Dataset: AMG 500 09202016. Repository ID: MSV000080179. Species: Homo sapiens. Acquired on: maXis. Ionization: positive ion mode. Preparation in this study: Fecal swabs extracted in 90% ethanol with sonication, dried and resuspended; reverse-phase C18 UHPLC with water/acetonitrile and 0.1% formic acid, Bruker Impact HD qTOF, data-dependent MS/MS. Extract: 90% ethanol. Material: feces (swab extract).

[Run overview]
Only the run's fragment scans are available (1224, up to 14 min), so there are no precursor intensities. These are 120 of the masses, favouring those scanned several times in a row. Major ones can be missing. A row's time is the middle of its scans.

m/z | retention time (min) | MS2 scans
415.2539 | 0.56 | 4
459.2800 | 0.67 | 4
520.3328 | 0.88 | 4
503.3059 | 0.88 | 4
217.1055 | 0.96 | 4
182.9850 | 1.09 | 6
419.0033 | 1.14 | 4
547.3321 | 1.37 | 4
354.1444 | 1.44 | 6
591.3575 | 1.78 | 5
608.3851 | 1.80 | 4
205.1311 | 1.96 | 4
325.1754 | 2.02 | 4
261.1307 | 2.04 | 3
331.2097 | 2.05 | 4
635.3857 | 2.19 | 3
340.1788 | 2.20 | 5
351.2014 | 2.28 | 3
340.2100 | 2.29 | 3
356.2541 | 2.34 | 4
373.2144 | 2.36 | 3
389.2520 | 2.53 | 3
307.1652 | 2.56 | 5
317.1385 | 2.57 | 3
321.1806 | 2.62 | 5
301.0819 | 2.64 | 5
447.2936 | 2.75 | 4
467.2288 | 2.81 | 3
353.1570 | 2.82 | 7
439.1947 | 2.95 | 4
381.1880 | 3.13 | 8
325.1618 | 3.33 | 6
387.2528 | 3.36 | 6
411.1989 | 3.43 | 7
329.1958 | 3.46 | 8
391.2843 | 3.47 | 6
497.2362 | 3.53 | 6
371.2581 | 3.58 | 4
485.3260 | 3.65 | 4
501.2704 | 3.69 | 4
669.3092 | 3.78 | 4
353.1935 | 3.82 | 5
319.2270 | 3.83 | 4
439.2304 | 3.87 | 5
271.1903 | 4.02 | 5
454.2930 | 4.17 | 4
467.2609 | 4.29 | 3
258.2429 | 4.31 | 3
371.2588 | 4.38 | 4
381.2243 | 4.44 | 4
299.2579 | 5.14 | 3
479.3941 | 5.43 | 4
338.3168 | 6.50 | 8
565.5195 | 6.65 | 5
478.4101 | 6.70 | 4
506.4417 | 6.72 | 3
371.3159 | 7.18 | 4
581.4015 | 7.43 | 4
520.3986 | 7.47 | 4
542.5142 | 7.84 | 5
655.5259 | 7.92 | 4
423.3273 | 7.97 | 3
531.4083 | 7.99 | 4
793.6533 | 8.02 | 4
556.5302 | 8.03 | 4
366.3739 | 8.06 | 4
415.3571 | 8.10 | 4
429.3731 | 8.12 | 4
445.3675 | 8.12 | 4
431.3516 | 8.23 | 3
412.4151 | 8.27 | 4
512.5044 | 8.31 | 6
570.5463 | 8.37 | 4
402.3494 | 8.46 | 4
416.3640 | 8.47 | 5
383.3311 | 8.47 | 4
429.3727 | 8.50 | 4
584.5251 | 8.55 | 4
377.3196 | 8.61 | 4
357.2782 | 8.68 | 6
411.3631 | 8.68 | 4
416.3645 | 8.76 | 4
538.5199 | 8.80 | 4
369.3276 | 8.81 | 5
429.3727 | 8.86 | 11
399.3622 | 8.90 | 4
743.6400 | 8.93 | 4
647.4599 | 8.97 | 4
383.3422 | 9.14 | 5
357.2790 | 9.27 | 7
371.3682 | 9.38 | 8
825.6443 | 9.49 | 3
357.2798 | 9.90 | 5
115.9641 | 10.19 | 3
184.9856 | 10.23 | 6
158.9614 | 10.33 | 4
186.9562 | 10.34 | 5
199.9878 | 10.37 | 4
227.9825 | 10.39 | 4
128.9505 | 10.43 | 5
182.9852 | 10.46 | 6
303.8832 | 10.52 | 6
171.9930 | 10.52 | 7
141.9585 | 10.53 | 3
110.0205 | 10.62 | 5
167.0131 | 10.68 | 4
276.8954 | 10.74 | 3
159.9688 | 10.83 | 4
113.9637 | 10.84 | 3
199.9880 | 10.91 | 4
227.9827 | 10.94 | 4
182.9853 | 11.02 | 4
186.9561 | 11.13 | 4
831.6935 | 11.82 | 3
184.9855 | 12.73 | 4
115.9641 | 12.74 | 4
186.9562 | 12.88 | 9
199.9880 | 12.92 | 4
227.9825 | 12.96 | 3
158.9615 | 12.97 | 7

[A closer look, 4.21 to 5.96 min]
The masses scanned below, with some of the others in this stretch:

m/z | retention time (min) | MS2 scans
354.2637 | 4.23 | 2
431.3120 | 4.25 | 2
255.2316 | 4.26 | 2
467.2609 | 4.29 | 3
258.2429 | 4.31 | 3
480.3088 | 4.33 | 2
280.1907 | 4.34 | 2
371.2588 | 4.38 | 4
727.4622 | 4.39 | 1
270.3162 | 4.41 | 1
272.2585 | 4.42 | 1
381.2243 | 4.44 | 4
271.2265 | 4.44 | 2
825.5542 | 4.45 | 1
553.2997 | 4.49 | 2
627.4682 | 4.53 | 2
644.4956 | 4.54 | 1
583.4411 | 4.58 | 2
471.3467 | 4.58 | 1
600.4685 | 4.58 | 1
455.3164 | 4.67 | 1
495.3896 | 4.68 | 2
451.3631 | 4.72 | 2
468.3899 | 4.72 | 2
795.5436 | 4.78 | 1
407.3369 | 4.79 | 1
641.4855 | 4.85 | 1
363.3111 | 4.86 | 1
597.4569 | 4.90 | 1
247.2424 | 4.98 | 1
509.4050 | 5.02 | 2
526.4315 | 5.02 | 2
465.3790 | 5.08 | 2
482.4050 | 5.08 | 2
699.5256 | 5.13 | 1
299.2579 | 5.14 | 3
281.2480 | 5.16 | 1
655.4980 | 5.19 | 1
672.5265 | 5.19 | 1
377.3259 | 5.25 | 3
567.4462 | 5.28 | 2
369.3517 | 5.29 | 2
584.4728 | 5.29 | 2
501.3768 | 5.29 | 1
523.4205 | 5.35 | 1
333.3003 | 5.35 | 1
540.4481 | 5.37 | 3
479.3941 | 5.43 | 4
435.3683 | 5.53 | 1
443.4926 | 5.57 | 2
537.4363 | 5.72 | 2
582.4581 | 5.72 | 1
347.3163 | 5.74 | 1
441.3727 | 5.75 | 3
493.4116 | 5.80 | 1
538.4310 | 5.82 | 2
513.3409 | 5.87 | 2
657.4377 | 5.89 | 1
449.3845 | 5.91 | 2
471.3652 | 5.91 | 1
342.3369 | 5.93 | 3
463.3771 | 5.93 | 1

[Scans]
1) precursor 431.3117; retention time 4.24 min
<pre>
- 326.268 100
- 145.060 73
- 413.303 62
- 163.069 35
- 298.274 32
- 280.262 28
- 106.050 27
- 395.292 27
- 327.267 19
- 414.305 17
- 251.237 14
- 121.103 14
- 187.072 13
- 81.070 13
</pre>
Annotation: Ion C22H43N2O6+, likely [M+H]+ of C22H42N2O6; structure open. Class: Carboxylic acids and derivatives.
Peak formulas, by exact mass:
  81.070 = C6H9+
  106.050 = C3H8NO3+
  145.060 = C5H9N2O3+
  187.072 = C7H11N2O4+
  251.237 = C17H31O+
  298.274 = C18H36NO2+
  326.268 = C19H36NO3+
  413.303 = C22H41N2O5+ loss of H2O
Ranked candidates for C22H42N2O6 [M+H]+:
  N-3-hydroxy-13-methyl-hexadecanoyl glycyl-serine, CC(C)CCCCCCCCCCCC(O)CC(=O)NCC(=O)NC(CO)C(=O)O 0.46
  CCCCCCCCCCCCCCC(O)CC(=O)NCC(=O)NC(CO)C(=O)O (in silico) 0.04
  something else 0.50

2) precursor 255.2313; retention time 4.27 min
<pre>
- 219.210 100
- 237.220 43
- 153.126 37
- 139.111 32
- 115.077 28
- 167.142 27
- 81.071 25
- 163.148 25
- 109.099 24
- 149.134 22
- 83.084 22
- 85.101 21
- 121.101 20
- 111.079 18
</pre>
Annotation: Ion formula C16H31O2+; adduct and structure open.
Peak formulas, by exact mass:
  81.071 = C6H9+
  85.101 = C6H13+
  121.101 = C9H13+
  139.111 = C9H15O+
  219.210 = C16H27+ loss of 2 H2O
  237.220 = C16H29O+ loss of H2O

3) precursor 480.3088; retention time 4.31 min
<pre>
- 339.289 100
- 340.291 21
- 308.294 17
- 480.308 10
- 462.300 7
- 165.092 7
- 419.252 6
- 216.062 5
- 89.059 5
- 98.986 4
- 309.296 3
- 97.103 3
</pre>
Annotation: lysophosphatidylethanolamine; LPE 18:1; C23H46NO7P; [M+H]+.
Peak formulas, by exact mass:
  89.059 = C4H9O2+
  308.294 = C20H38NO+
  339.289 = C21H39O3+
  480.308 = C23H47NO7P+ (precursor)

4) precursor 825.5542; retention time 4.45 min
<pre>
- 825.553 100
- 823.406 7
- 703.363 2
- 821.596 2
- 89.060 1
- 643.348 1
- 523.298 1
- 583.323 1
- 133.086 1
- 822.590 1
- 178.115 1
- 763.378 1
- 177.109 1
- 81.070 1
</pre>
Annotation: Small ions: 133.086 C6H13O3+, 89.060 C4H9O2+, 81.070 C6H9+. Possible markers: 133.086 (polyethylene glycol unit), 89.060 (polyethylene glycol unit).

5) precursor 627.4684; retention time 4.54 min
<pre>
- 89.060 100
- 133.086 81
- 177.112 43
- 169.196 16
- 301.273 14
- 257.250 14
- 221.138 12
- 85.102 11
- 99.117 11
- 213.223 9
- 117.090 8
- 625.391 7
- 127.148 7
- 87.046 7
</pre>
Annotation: Tentatively CCCCCCCCCCCCOCCOCCOCCOCCOCCOCCOCCOCCOCCOCCO or a related isomer (C32H66O11, [M+H]+). Class: Organooxygen compounds.
Peak formulas, by exact mass:
  85.102 = C6H13+
  89.060 = C4H9O2+
  99.117 = C7H15+
  127.148 = C9H19+
  133.086 = C6H13O3+
  177.112 = C8H17O4+
  221.138 = C10H21O5+
  301.273 = C18H37O3+
Ranked candidates for C32H66O11 [M+H]+:
  CCCCCCCCCCCCOCCOCCOCCOCCOCCOCCOCCOCCOCCOCCO 0.45
  something else 0.55

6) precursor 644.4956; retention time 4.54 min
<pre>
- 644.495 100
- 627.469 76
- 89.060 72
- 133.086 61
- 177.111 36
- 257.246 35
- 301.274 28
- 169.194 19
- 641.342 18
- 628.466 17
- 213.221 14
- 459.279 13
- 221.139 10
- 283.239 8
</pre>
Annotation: Comes out with scan 5, and the two masses fit one molecule, C32H66O11, as [M+H]+ there and [M+NH4]+ here. Tentatively CCCCCCCCCCCCOCCOCCOCCOCCOCCOCCOCCOCCOCCOCCO or a related isomer (C32H66O11, [M+NH4]+). Class: Organooxygen compounds.
Peak formulas, by exact mass:
  89.060 = C4H9O2+
  133.086 = C6H13O3+
  169.194 = C12H25+
  213.221 = C14H29O+
  221.139 = C10H21O5+
  301.274 = C18H37O3+
  459.279 = C20H43O11+
  627.469 = C32H67O11+ loss of NH3
  644.495 = C32H70NO11+ (precursor)
Ranked candidates for C32H66O11 [M+NH4]+:
  CCCCCCCCCCCCOCCOCCOCCOCCOCCOCCOCCOCCOCCOCCO 0.47
  something else 0.53

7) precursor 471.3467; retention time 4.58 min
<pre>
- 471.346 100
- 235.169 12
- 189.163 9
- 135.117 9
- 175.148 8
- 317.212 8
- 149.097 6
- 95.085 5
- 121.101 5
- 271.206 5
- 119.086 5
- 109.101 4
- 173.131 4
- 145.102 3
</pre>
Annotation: enoxolone, C30H46O4, [M+H]+, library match (level 2). SMILES CC1(C(=O)O)CCC2(C)CCC3(C)C(=CC(=O)C4C5(C)CCC(O)C(C)(C)C5CCC43C)C2C1 The isomer CC1(C(=O)O)CCC2(C)CCC3(C)C(=C2C1)CC(=O)C1C2(C)CCC(O)C(C)(C)C2CCC13C fits about as well. (Prenol lipids).
Peak formulas, by exact mass:
  95.085 = C7H11+
  109.101 = C8H13+
  119.086 = C9H11+
  121.101 = C9H13+
  135.117 = C10H15+
  145.102 = C11H13+
  149.097 = C10H13O+
  175.148 = C13H19+
  189.163 = C14H21+
  235.169 = C15H23O2+
  271.206 = C19H27O+
  317.212 = C20H29O3+
  471.346 = C30H47O4+ (precursor)

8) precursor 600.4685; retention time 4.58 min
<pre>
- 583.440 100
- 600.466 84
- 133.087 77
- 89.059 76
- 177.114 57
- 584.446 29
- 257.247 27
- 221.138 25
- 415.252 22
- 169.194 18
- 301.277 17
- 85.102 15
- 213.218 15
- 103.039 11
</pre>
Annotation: Ion formula C30H66NO10+; adduct and structure open. Class: Organooxygen compounds.
Peak formulas, by exact mass:
  85.102 = C6H13+
  89.059 = C4H9O2+
  103.039 = C4H7O3+
  133.087 = C6H13O3+
  169.194 = C12H25+
  177.114 = C11H15NO+•
  221.138 = C10H21O5+
  257.247 = C16H33O2+
  301.277 = C21H35N+•
  415.252 = C18H39O10+
  583.440 = C30H63O10+ loss of NH3
  600.466 = C30H66NO10+ (precursor)

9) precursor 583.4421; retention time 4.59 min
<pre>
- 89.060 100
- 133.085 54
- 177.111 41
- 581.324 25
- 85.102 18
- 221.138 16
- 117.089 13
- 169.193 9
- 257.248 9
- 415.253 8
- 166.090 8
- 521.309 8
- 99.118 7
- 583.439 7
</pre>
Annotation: [M+H]+ of C30H62O10: Polidocanol, CCCCCCCCCCCCOCCOCCOCCOCCOCCOCCOCCOCCOCCO, or an isomer much like it. Class: Organooxygen compounds.
Peak formulas, by exact mass:
  85.102 = C6H13+
  89.060 = C4H9O2+
  99.118 = C7H15+
  133.085 = C6H13O3+
  177.111 = C8H17O4+
  221.138 = C10H21O5+
  257.248 = C16H33O2+
  415.253 = C18H39O10+
  583.439 = C30H63O10+ (precursor)
Ranked candidates for C30H62O10 [M+H]+:
  Polidocanol, CCCCCCCCCCCCOCCOCCOCCOCCOCCOCCOCCOCCOCCO 0.48
  something else 0.52

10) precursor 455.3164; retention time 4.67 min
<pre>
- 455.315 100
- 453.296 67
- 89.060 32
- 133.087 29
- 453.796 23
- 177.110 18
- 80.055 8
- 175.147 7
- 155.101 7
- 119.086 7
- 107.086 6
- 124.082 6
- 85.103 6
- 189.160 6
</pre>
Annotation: Small ions: 119.086 C9H11+, 89.060 C4H9O2+. Possible markers: 89.060 (polyethylene glycol unit).

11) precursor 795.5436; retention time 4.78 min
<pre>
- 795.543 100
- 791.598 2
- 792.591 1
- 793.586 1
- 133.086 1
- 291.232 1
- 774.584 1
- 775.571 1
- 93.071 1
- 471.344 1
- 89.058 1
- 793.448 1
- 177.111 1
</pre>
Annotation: Tentative composition C39H80NaO14+. This ion alone may not settle the call.

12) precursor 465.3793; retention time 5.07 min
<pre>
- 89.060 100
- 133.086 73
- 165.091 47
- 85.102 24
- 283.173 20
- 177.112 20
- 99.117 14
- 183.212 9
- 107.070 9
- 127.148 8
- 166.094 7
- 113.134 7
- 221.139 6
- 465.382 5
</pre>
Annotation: Tentatively CCCCCCCCCCCCCOCCOCCOCCOCCOCCOCCO or a related isomer (C25H52O7, [M+H]+). Class: Organooxygen compounds.
Peak formulas, by exact mass:
  85.102 = C6H13+
  99.117 = C7H15+
  107.070 = C4H11O3+
  127.148 = C9H19+
  165.091 = C10H13O2+
  183.212 = C13H27+
  465.382 = C25H53O7+ (precursor)
Ranked candidates for C25H52O7 [M+H]+:
  CCCCCCCCCCCCCOCCOCCOCCOCCOCCOCCO 0.38
  CC(C)CCCCCCCCCCOCCOCCOCCOCCOCCOCCO 0.06
  something else 0.56

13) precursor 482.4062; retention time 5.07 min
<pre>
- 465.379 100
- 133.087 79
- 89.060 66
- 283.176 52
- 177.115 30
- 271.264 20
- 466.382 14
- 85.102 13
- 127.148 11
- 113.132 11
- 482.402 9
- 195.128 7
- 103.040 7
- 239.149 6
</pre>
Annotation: Appears at about the same time as scan 12, and the two masses fit one molecule, C25H52O7, as [M+H]+ there and [M+NH4]+ here. The ion is then C25H56NO7+.
Peak formulas, by exact mass:
  85.102 = C6H13+
  113.132 = C8H17+
  127.148 = C9H19+
  239.149 = C10H23O6+
  283.176 = C12H27O7+
  465.379 = C25H53O7+ loss of NH3
  482.402 = C25H56NO7+ (precursor)

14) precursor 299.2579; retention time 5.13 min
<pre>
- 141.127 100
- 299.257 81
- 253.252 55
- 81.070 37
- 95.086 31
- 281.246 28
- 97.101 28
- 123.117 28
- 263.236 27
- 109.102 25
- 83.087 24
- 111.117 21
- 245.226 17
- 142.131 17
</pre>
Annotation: Ion formula C18H35O3+; adduct and structure open.
Peak formulas, by exact mass:
  81.070 = C6H9+
  95.086 = C7H11+
  97.101 = C7H13+
  109.102 = C8H13+
  111.117 = C8H15+
  123.117 = C9H15+
  141.127 = C9H17O+
  245.226 = C18H29+ loss of 3 H2O
  253.252 = C17H33O+ loss of CH2O2
  263.236 = C18H31O+ loss of 2 H2O
  299.257 = C18H35O3+ (precursor)

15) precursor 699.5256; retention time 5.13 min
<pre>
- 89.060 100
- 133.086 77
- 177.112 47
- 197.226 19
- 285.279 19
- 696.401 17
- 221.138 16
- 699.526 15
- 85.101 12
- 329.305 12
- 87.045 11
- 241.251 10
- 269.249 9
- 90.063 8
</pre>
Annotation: Ion C36H75O12+, likely [M+H]+ of C36H74O12; structure open. Class: Organooxygen compounds.
Peak formulas, by exact mass:
  85.101 = C6H13+
  87.045 = C4H7O2+
  89.060 = C4H9O2+
  133.086 = C6H13O3+
  177.112 = C8H17O4+
  197.226 = C14H29+
  221.138 = C10H21O5+
  285.279 = C18H37O2+
  329.305 = C20H41O3+
  699.526 = C36H75O12+ (precursor)
Ranked candidates for C36H74O12 [M+H]+:
  CCCCCCCCCCCCCCOCCOCCOCCOCCOCCOCCOCCOCCOCCOCCOCCO 0.47
  something else 0.53

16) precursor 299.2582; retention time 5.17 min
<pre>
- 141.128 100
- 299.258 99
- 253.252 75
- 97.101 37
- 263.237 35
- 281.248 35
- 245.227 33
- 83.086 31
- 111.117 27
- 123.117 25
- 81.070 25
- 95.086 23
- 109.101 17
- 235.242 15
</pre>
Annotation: Ion formula C18H35O3+; adduct and structure open. Class: Fatty Acyls.
Peak formulas, by exact mass:
  81.070 = C6H9+
  83.086 = C6H11+
  95.086 = C7H11+
  97.101 = C7H13+
  109.101 = C8H13+
  111.117 = C8H15+
  123.117 = C9H15+
  141.128 = C9H17O+
  235.242 = C17H31+ loss of CH2O2 + H2O
  245.227 = C18H29+ loss of 3 H2O
  253.252 = C17H33O+ loss of CH2O2
  263.237 = C18H31O+ loss of 2 H2O
  281.248 = C18H33O2+ loss of H2O
  299.258 = C18H35O3+ (precursor)

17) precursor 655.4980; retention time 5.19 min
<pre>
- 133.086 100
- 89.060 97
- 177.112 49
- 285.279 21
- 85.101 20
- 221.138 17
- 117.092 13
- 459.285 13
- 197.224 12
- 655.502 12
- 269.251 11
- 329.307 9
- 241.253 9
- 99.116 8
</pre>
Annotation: Ion C34H71O11+, likely [M+H]+ of C34H70O11; structure open. Class: Organooxygen compounds.
Peak formulas, by exact mass:
  85.101 = C6H13+
  89.060 = C4H9O2+
  99.116 = C7H15+
  117.092 = C6H13O2+
  133.086 = C6H13O3+
  177.112 = C8H17O4+
  221.138 = C10H21O5+
  241.253 = C16H33O+
  285.279 = C18H37O2+
  655.502 = C34H71O11+ (precursor)
Ranked candidates for C34H70O11 [M+H]+:
  CCCCCCCCCCCCCCOCCOCCOCCOCCOCCOCCOCCOCCOCCOCCO 0.47
  something else 0.53

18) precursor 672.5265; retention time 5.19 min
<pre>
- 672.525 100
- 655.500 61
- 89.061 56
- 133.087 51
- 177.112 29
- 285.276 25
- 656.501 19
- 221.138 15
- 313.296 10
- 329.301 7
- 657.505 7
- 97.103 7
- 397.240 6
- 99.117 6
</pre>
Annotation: Comes out with scan 17, and the two masses fit one molecule, C34H70O11, as [M+H]+ there and [M+NH4]+ here. The ion is then C34H74NO11+.
Peak formulas, by exact mass:
  99.117 = C7H15+
  133.087 = C6H13O3+
  177.112 = C8H17O4+
  221.138 = C10H21O5+
  655.500 = C34H71O11+ loss of NH3
  672.525 = C34H74NO11+ (precursor)

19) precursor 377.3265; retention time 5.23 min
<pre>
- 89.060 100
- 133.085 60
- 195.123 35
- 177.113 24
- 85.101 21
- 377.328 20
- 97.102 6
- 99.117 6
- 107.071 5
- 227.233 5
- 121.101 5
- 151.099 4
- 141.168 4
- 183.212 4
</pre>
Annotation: Ion C21H45O5+, likely [M+H]+ of C21H44O5; structure open. Class: Organooxygen compounds.
Peak formulas, by exact mass:
  85.101 = C6H13+
  97.102 = C7H13+
  99.117 = C7H15+
  107.071 = C4H11O3+
  121.101 = C9H13+
  195.123 = C8H19O5+
  377.328 = C21H45O5+ (precursor)
Ranked candidates for C21H44O5 [M+H]+:
  2-[2-[2-(2-tridecoxyethoxy)ethoxy]ethoxy]ethanol, CCCCCCCCCCCCCOCCOCCOCCOCCO 0.43
  2-[2-[2-[2-(11-methyldodecoxy)ethoxy]ethoxy]ethoxy]ethanol, CC(C)CCCCCCCCCCOCCOCCOCCOCCO 0.05
  something else 0.52

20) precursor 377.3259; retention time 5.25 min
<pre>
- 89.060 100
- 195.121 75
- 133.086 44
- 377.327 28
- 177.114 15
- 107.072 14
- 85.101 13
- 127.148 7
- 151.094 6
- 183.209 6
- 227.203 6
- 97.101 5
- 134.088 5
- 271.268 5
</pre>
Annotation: Ion C21H45O5+, likely [M+H]+ of C21H44O5; structure open. Class: Organooxygen compounds. A better scan would help confirm this.
Peak formulas, by exact mass:
  85.101 = C6H13+
  97.101 = C7H13+
  127.148 = C9H19+
  377.327 = C21H45O5+ (precursor)
Ranked candidates for C21H44O5 [M+H]+:
  2-[2-[2-(2-tridecoxyethoxy)ethoxy]ethoxy]ethanol, CCCCCCCCCCCCCOCCOCCOCCOCCO 0.42
  2-[2-[2-[2-(11-methyldodecoxy)ethoxy]ethoxy]ethoxy]ethanol, CC(C)CCCCCCCCCCOCCOCCOCCOCCO 0.03
  something else 0.55

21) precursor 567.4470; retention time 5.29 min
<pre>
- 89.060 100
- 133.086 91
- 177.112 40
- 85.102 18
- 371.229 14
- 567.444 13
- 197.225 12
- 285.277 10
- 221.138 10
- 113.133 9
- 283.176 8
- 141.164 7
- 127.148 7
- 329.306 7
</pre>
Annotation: Ion C30H63O9+, likely [M+H]+ of C30H62O9; structure open. Class: Organooxygen compounds.
Peak formulas, by exact mass:
  85.102 = C6H13+
  89.060 = C4H9O2+
  113.133 = C8H17+
  127.148 = C9H19+
  133.086 = C6H13O3+
  141.164 = C10H21+
  177.112 = C8H17O4+
  221.138 = C10H21O5+
  283.176 = C12H27O7+
  329.306 = C20H41O3+
  371.229 = C16H35O9+
  567.444 = C30H63O9+ (precursor)
Ranked candidates for C30H62O9 [M+H]+:
  CCCCCCCCCCCCCCOCCOCCOCCOCCOCCOCCOCCOCCO 0.49
  something else 0.51

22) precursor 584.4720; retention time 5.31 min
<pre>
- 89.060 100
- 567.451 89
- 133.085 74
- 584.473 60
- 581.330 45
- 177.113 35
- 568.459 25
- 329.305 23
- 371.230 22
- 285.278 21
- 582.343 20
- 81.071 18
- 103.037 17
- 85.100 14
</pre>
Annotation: Comes out with scan 21, and the two masses fit one molecule, C30H62O9, as [M+H]+ there and [M+NH4]+ here. That would make the ion C30H66NO9+.

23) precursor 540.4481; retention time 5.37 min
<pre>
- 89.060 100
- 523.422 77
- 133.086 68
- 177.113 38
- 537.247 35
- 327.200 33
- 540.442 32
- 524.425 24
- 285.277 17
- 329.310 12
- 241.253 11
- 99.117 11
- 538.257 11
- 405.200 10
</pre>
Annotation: Ion C28H62NO8+, likely [M+NH4]+ of C28H58O8; structure open. Class: Organooxygen compounds.
Peak formulas, by exact mass:
  99.117 = C7H15+
  241.253 = C16H33O+
  327.200 = C14H31O8+
  523.422 = C28H59O8+ loss of NH3
  540.442 = C28H62NO8+ (precursor)
Ranked candidates for C28H58O8 [M+NH4]+:
  CCCCCCCCCCCCCCOCCOCCOCCOCCOCCOCCOCCO 0.52
  something else 0.48

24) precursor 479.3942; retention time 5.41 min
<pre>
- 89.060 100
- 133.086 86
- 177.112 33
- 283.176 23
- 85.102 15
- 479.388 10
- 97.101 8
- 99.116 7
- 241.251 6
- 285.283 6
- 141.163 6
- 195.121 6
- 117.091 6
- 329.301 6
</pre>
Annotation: Ion C26H55O7+, likely [M+H]+ of C26H54O7; structure open. Class: Organooxygen compounds.
Peak formulas, by exact mass:
  85.102 = C6H13+
  97.101 = C7H13+
  117.091 = C6H13O2+
  141.163 = C10H21+
  283.176 = C12H27O7+
Ranked candidates for C26H54O7 [M+H]+:
  3,6,9,12,15,18-Hexaoxadotriacontan-1-ol, CCCCCCCCCCCCCCOCCOCCOCCOCCOCCOCCO 0.47
  something else 0.53

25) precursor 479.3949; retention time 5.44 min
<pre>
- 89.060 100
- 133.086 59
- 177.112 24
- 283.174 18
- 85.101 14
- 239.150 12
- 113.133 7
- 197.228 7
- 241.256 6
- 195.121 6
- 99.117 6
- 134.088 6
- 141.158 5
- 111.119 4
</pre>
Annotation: Ion C26H55O7+, likely [M+H]+ of C26H54O7; structure open. Class: Organooxygen compounds.
Peak formulas, by exact mass:
  85.101 = C6H13+
  99.117 = C7H15+
  113.133 = C8H17+
  239.150 = C10H23O6+
  283.174 = C12H27O7+
Ranked candidates for C26H54O7 [M+H]+:
  3,6,9,12,15,18-Hexaoxadotriacontan-1-ol, CCCCCCCCCCCCCCOCCOCCOCCOCCOCCOCCO 0.47
  something else 0.53

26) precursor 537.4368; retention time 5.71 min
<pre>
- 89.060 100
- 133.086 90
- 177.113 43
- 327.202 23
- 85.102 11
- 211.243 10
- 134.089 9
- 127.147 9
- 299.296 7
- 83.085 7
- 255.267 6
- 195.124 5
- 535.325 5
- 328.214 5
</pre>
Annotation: Ion C29H61O8+, likely [M+H]+ of C29H60O8; structure open. Class: Organooxygen compounds.
Peak formulas, by exact mass:
  83.085 = C6H11+
  85.102 = C6H13+
  127.147 = C9H19+
  211.243 = C15H31+
  327.202 = C14H31O8+
Ranked candidates for C29H60O8 [M+H]+:
  CCCCCCCCCCCCCCCOCCOCCOCCOCCOCCOCCOCCO 0.37
  CC(C)CCCC(C)CCCC(C)CCOCCOCCOCCOCCOCCOCCOCCO 0.03
  something else 0.60

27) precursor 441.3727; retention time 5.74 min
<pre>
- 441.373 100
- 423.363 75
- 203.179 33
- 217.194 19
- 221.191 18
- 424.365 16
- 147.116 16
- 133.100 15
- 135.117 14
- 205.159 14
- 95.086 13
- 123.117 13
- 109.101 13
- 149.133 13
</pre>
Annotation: Ion formula C30H49O2+; adduct and structure open. Class: Prenol lipids.
Peak formulas, by exact mass:
  95.086 = C7H11+
  109.101 = C8H13+
  123.117 = C9H15+
  133.100 = C10H13+
  135.117 = C10H15+
  147.116 = C11H15+
  149.133 = C11H17+
  203.179 = C15H23+
  205.159 = C14H21O+
  217.194 = C16H25+
  221.191 = C15H25O+
  423.363 = C30H47O+ loss of H2O
  441.373 = C30H49O2+ (precursor)

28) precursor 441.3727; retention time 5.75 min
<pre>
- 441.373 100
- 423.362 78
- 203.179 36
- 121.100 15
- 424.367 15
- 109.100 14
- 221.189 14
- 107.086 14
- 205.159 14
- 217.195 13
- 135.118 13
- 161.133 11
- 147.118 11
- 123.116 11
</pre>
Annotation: Ion formula C30H49O2+; adduct and structure open. Class: Prenol lipids.
Peak formulas, by exact mass:
  107.086 = C8H11+
  109.100 = C8H13+
  121.100 = C9H13+
  123.116 = C9H15+
  147.118 = C11H15+
  161.133 = C12H17+
  203.179 = C15H23+
  205.159 = C14H21O+
  217.195 = C16H25+
  423.362 = C30H47O+ loss of H2O
  441.373 = C30H49O2+ (precursor)

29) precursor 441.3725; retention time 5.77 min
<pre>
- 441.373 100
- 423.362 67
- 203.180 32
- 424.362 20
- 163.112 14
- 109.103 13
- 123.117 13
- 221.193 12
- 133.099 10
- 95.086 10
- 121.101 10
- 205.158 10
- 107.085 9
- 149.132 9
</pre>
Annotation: Ion formula C30H49O2+; adduct and structure open. Class: Prenol lipids.
Peak formulas, by exact mass:
  95.086 = C7H11+
  107.085 = C8H11+
  121.101 = C9H13+
  123.117 = C9H15+
  149.132 = C11H17+
  163.112 = C11H15O+
  203.180 = C15H23+
  205.158 = C14H21O+
  423.362 = C30H47O+ loss of H2O
  441.373 = C30H49O2+ (precursor)

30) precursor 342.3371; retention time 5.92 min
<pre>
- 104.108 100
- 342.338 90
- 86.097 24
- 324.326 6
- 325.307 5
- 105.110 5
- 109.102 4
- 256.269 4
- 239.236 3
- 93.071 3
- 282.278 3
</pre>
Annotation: Tentative formulas, best first: C21H44NO2+, score 0.72. The first would be C21H43NO2 as [M+H]+. Under C21H44NO2+: assigned product ions: 324.326 C21H42NO+, 109.102 C8H13+, 104.108 C5H14NO+, 86.097 C5H12N+.

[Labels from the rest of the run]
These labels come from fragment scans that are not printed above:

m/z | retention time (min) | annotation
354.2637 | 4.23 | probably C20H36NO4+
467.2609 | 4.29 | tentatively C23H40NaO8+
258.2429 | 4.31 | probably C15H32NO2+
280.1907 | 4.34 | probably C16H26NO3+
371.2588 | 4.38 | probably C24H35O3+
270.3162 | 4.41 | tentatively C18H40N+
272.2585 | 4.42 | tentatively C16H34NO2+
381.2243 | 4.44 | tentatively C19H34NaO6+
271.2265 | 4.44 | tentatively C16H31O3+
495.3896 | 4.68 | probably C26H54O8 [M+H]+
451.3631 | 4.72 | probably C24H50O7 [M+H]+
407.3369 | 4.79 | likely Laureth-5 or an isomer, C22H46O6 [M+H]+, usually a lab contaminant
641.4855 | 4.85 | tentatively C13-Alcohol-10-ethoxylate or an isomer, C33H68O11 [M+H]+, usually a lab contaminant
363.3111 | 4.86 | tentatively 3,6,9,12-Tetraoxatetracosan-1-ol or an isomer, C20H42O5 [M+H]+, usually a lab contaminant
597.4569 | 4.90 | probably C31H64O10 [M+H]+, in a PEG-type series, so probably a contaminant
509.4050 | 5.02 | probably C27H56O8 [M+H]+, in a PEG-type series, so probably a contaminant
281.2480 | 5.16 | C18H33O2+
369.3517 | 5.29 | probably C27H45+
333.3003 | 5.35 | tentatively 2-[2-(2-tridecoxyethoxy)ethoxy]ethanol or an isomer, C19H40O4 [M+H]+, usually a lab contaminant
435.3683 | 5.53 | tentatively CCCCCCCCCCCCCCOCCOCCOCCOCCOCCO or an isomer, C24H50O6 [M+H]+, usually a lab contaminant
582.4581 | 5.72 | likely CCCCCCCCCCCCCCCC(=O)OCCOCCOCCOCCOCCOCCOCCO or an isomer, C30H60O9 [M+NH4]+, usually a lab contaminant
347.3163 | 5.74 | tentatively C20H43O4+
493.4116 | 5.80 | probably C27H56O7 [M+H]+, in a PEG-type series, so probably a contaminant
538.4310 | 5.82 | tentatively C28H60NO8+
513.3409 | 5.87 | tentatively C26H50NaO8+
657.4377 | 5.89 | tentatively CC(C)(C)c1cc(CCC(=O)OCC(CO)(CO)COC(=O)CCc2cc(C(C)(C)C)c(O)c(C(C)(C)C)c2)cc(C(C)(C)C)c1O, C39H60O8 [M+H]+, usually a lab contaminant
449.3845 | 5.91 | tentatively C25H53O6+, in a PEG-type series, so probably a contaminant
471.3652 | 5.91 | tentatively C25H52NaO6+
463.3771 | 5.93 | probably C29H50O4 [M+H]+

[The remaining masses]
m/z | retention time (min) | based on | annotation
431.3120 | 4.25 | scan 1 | probably C22H42N2O6 [M+H]+
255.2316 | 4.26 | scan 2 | C16H31O2+
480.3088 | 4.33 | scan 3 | LPE 18:1, C23H46NO7P [M+H]+
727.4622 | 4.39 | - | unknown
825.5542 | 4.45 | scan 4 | unknown
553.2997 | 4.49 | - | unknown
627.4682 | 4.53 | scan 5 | tentatively CCCCCCCCCCCCOCCOCCOCCOCCOCCOCCOCCOCCOCCOCCO or an isomer, C32H66O11 [M+H]+, usually a lab contaminant
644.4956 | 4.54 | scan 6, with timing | probably [M+NH4]+ of the molecule that gives 627.4682 (tentatively CCCCCCCCCCCCOCCOCCOCCOCCOCCOCCOCCOCCOCCOCCO or an isomer), usually a lab contaminant
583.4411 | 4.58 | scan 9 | Polidocanol or an isomer, C30H62O10 [M+H]+, usually a lab contaminant
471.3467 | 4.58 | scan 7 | putatively enoxolone or an isomer, C30H46O4 [M+H]+
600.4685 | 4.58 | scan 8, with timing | probably [M+NH4]+ of the molecule that gives 583.4411 (Polidocanol or an isomer), usually a lab contaminant
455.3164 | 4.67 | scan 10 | unknown
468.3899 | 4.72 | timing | probably [M+NH4]+ of the molecule that gives 451.3631 (C24H50O7)
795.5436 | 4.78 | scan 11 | tentatively C39H80NaO14+
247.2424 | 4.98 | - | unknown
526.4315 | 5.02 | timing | probably [M+NH4]+ of the molecule that gives 509.4050 (C27H56O8), in a PEG-type series, so probably a contaminant
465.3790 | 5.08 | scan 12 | tentatively CCCCCCCCCCCCCOCCOCCOCCOCCOCCOCCO or an isomer, C25H52O7 [M+H]+, usually a lab contaminant
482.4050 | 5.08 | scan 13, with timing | probably [M+NH4]+ of the molecule that gives 465.3790 (tentatively CCCCCCCCCCCCCOCCOCCOCCOCCOCCOCCO or an isomer), usually a lab contaminant
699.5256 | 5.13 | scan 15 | probably C36H74O12 [M+H]+, in a PEG-type series, so probably a contaminant
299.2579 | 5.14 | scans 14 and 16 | C18H35O3+
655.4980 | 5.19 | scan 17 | probably C34H70O11 [M+H]+, in a PEG-type series, so probably a contaminant
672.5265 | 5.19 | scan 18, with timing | probably [M+NH4]+ of the molecule that gives 655.4980 (C34H70O11), in a PEG-type series, so probably a contaminant
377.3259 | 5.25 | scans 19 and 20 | probably C21H44O5 [M+H]+
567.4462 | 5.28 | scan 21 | probably C30H62O9 [M+H]+, in a PEG-type series, so probably a contaminant
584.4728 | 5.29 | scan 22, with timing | probably [M+NH4]+ of the molecule that gives 567.4462 (C30H62O9), in a PEG-type series, so probably a contaminant
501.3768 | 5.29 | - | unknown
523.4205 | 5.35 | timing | probably [M+H]+ of the molecule that gives 540.4481 (C28H58O8)
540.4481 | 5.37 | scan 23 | probably C28H58O8 [M+NH4]+
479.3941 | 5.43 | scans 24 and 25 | probably C26H54O7 [M+H]+, in a PEG-type series, so probably a contaminant
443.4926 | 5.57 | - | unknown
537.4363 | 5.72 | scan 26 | probably C29H60O8 [M+H]+, in a PEG-type series, so probably a contaminant
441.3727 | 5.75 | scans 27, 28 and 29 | C30H49O2+
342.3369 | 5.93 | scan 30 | unknown

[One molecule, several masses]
- At 4.53 min, 2 masses probably come from one molecule, tentatively CCCCCCCCCCCCOCCOCCOCCOCCOCCOCCOCCOCCOCCOCCO or an isomer (C32H66O11), usually a lab contaminant: 627.4682 [M+H]+ and 644.4956 [M+NH4]+.
- At 4.58 min, 2 masses probably come from one molecule, Polidocanol or an isomer (C30H62O10), usually a lab contaminant: 583.4411 [M+H]+ and 600.4685 [M+NH4]+.
- At 4.72 min, 2 masses probably come from one molecule, C24H50O7: 451.3631 [M+H]+ and 468.3899 [M+NH4]+.
- At 5.02 min, 2 masses probably come from one molecule, C27H56O8, in a PEG-type series, so probably a contaminant: 509.4050 [M+H]+ and 526.4315 [M+NH4]+.
- At 5.08 min, 2 masses probably come from one molecule, tentatively CCCCCCCCCCCCCOCCOCCOCCOCCOCCOCCO or an isomer (C25H52O7), usually a lab contaminant: 465.3790 [M+H]+ and 482.4050 [M+NH4]+.
- At 5.19 min, 2 masses probably come from one molecule, C34H70O11, in a PEG-type series, so probably a contaminant: 655.4980 [M+H]+ and 672.5265 [M+NH4]+.
- At 5.28 min, 2 masses probably come from one molecule, C30H62O9, in a PEG-type series, so probably a contaminant: 567.4462 [M+H]+ and 584.4728 [M+NH4]+.
- At 5.37 min, 2 masses probably come from one molecule, C28H58O8: 540.4481 [M+NH4]+ and 523.4205 [M+H]+.